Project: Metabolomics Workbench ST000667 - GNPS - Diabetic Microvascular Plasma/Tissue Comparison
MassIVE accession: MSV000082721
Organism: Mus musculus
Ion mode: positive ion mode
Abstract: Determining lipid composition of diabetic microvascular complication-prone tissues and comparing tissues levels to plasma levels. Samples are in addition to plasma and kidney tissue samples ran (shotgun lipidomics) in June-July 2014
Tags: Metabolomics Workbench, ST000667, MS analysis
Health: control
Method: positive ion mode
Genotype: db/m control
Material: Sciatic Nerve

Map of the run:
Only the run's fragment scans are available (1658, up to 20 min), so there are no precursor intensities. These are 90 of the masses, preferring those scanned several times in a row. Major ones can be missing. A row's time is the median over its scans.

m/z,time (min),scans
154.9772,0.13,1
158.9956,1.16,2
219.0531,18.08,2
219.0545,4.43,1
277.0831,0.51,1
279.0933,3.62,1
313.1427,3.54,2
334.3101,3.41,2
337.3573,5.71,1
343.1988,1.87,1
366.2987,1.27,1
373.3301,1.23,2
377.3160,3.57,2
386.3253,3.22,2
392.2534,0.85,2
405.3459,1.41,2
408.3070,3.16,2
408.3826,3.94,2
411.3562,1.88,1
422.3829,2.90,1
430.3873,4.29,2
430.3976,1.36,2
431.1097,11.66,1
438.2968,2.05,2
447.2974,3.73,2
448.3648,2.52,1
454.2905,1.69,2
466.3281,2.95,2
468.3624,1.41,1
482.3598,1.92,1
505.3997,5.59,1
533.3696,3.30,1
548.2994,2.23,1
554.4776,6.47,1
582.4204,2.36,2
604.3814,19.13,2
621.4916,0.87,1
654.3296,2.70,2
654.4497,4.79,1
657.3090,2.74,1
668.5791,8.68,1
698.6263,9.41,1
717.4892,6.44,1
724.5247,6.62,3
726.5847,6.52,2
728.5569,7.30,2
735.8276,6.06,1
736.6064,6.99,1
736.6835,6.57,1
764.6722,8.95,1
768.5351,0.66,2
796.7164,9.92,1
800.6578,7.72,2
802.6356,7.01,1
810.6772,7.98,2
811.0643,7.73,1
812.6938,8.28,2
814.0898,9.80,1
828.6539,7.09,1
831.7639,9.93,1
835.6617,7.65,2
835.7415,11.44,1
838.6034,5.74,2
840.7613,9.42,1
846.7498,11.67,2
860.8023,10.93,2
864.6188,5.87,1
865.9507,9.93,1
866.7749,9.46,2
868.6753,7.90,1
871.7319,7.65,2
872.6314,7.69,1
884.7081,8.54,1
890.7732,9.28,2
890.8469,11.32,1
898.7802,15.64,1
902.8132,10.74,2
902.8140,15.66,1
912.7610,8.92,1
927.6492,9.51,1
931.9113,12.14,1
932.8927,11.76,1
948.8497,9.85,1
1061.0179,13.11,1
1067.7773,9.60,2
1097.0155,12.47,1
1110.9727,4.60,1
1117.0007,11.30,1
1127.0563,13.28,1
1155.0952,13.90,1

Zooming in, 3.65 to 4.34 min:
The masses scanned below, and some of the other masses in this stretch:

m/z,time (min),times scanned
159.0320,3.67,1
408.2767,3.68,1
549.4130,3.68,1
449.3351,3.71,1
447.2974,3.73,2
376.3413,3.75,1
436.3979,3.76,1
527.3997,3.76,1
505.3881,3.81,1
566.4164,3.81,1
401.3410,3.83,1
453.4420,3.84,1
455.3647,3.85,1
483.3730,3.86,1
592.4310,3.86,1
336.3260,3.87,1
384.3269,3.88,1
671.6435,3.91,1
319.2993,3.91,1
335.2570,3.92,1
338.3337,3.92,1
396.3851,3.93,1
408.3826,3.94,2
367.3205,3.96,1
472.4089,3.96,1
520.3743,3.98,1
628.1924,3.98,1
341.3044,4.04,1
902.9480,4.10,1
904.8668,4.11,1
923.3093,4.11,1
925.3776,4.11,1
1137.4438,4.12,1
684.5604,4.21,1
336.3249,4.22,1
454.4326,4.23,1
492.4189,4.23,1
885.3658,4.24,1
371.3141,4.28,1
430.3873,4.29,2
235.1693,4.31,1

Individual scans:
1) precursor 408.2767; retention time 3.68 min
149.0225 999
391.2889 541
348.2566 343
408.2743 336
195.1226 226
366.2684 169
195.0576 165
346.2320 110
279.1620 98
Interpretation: Neutral losses: C2H2O to 366.2684, C2H4O2 to 348.2566.

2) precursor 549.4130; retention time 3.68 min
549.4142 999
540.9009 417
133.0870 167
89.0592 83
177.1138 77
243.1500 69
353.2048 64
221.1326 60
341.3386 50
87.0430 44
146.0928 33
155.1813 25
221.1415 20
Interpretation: Fragments with one fitting formula: 89.0592 C4H9O2+, 87.0430 C4H7O2+.

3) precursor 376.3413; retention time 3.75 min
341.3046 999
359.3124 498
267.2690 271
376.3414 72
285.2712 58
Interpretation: Tentatively the lipid MG 18:0 (C21H42O4, [M+NH4]+). This scan alone may not settle the call. Confidence 0.56.
Peak formulas, by exact mass: 376.3414 = C21H46NO4+ (precursor) | 341.3046 = C21H41O3+ loss of H2O + NH3 | 267.2690 = C18H35O+

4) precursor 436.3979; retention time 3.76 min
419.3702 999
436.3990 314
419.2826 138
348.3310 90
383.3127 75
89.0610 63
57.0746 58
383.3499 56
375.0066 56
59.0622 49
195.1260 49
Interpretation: Composition C24H54NO5+; not identified further. This scan alone may not settle the call.

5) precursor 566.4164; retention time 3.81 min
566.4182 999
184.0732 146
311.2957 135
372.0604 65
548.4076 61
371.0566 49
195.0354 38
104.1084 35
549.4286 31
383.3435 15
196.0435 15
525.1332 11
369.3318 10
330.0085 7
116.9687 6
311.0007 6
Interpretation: Level 3: LPC 21:0 | C29H60NO7P | [M+H]+.
Peak formulas, by exact mass: 566.4182 = C29H61NO7P+ (precursor) | 548.4076 = C29H59NO6P+ loss of H2O | 311.2957 = C20H39O2+ | 184.0732 = C5H15NO4P+

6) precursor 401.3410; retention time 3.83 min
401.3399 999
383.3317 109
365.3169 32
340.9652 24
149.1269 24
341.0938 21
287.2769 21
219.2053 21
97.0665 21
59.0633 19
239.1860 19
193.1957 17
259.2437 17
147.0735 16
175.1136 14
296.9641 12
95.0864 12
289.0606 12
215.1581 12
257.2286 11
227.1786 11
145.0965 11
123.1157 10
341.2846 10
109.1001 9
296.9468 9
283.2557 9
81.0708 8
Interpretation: Composition C27H45O2+; not identified further.

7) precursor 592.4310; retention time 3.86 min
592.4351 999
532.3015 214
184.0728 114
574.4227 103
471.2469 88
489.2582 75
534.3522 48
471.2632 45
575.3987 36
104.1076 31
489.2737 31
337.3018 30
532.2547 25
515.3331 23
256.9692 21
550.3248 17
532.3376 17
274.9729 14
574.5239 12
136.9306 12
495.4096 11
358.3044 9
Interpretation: Fragments are those of a lysophosphatidylcholine. Mass fits LPC 23:1, C31H62NO7P, as [M+H]+.
Peak formulas, by exact mass: 592.4351 = C31H63NO7P+ (precursor) | 574.4227 = C31H61NO6P+ loss of H2O | 534.3522 = C27H53NO7P+ loss of C4H10 | 184.0728 = C5H15NO4P+ | 104.1076 = C5H14NO+

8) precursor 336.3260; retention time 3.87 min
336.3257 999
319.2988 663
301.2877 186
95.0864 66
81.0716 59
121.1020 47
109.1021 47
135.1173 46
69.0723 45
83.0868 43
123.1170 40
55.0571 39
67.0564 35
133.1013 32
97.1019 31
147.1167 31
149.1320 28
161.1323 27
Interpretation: Composition C22H42NO+; not identified further. Confidence 0.99.
Peak formulas, by exact mass: 336.3257 = C22H42NO+ (precursor) | 319.2988 = C22H39O+ loss of NH3 | 301.2877 = C22H37+ loss of H2O + NH3 | 161.1323 = C12H17+ | 149.1320 = C11H17+ | 147.1167 = C11H15+ | 135.1173 = C10H15+ | 133.1013 = C10H13+ | 123.1170 = C9H15+ | 121.1020 = C9H13+ | 109.1021 = C8H13+ | 97.1019 = C7H13+ | 95.0864 = C7H11+

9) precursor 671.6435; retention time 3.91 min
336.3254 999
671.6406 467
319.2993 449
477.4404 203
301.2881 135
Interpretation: Composition C44H83N2O2+; not identified further. Confidence 0.98.
Peak formulas, by exact mass: 671.6406 = C44H83N2O2+ (precursor) | 477.4404 = C30H57N2O2+ | 336.3254 = C22H42NO+ | 319.2993 = C22H39O+ | 301.2881 = C22H37+

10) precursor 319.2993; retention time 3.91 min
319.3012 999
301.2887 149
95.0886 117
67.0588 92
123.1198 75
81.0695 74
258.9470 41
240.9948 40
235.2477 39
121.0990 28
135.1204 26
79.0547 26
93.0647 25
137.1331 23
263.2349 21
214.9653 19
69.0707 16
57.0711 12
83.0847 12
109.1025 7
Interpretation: Best ion formula, uncertain: C22H39O+.

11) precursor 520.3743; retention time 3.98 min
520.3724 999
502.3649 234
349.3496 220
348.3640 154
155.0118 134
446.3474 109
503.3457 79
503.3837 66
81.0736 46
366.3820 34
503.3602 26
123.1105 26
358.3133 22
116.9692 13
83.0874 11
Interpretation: Composition C27H55NO6P+; not identified further. This scan alone may not settle the call.

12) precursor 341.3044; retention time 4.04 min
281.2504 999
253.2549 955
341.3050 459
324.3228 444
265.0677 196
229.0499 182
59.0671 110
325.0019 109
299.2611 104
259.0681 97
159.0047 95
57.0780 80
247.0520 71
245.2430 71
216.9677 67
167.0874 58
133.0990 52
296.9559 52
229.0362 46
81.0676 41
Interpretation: Best ion formula, uncertain: C21H41O3+. This scan alone may not settle the call.

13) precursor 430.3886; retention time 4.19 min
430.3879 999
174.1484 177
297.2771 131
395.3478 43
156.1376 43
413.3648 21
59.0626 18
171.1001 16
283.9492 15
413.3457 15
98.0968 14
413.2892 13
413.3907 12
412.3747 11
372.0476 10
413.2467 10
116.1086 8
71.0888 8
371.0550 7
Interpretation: Best ion formula, uncertain: C25H52NO4+. This scan alone may not settle the call. Confidence 0.82.
Peak formulas, by exact mass: 430.3879 = C25H52NO4+ (precursor) | 413.3648 = C25H49O4+ loss of NH3 | 297.2771 = C19H37O2+ | 174.1484 = C9H20NO2+ | 156.1376 = C9H18NO+ | 98.0968 = C6H12N+

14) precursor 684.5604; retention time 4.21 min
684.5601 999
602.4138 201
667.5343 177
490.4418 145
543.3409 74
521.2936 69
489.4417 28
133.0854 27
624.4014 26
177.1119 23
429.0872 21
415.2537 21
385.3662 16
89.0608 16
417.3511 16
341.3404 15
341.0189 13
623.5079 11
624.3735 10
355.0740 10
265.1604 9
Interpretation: Best ion formula, uncertain: C36H78NO10+. This scan alone may not settle the call.

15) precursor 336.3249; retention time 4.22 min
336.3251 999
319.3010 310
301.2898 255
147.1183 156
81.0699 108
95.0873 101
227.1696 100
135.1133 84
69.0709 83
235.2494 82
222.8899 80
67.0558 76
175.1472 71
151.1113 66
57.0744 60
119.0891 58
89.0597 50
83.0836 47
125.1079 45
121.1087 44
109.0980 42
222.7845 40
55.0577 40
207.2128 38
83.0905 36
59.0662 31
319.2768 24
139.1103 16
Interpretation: Composition C22H42NO+; not identified further.

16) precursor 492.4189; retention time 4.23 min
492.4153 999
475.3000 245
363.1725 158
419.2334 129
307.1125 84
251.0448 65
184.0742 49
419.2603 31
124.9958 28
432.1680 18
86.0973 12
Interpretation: Best ion formula, uncertain: C27H59NO4P+.

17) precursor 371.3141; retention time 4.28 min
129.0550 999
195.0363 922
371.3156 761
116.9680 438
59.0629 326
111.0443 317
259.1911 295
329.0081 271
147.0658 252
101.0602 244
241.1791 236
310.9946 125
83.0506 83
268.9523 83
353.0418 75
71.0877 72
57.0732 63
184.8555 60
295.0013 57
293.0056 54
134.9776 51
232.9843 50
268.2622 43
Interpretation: Composition C22H43O4+; not identified further. This scan alone may not settle the call. Confidence 0.93.
Peak formulas, by exact mass: 371.3156 = C22H43O4+ (precursor) | 259.1911 = C14H27O4+ | 241.1791 = C14H25O3+ | 147.0658 = C6H11O4+ | 129.0550 = C6H9O3+ | 111.0443 = C6H7O2+ | 101.0602 = C5H9O2+

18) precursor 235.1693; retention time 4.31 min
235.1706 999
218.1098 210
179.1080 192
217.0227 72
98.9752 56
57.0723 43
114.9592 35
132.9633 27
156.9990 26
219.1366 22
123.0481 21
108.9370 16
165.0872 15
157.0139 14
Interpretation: Best ion formula, uncertain: C15H23O2+. The call may need more than this one scan.

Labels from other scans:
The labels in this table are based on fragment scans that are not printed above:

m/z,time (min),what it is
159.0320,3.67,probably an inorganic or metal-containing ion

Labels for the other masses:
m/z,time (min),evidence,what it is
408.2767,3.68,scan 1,unassigned
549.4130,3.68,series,"likely a PEG-type polymer or detergent, in a series 44.026 Da apart in neutral mass"
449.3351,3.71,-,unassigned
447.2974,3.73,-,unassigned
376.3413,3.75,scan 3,"tentatively MG 18:0, C21H42O4 [M+NH4]+"
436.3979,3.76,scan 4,probably C24H54NO5+
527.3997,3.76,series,"likely a PEG-type polymer or detergent, in a series 44.026 Da apart in neutral mass"
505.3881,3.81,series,"likely a PEG-type polymer or detergent, in a series 44.026 Da apart in neutral mass"
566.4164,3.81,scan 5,"LPC 21:0, C29H60NO7P [M+H]+"
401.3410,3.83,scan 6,probably C27H45O2+
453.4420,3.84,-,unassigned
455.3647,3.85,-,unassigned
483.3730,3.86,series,"likely a PEG-type polymer or detergent, in a series 44.026 Da apart in neutral mass"
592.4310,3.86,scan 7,"LPC 23:1, C31H62NO7P [M+H]+"
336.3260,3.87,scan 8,C22H42NO+
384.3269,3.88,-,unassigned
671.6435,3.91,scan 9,C44H83N2O2+
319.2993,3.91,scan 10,tentatively C22H39O+
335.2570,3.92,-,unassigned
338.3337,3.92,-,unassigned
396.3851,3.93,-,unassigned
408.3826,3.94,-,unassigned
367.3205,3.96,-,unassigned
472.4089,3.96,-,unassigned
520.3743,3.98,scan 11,probably C27H55NO6P+
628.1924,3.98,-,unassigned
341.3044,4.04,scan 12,tentatively C21H41O3+
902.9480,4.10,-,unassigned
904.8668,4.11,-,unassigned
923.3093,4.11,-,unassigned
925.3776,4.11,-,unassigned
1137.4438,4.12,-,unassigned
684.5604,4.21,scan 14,tentatively C36H78NO10+
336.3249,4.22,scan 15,probably C22H42NO+
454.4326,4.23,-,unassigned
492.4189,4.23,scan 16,tentatively C27H59NO4P+
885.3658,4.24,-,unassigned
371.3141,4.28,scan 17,probably C22H43O4+
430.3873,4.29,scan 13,tentatively C25H52NO4+
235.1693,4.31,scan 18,tentatively C15H23O2+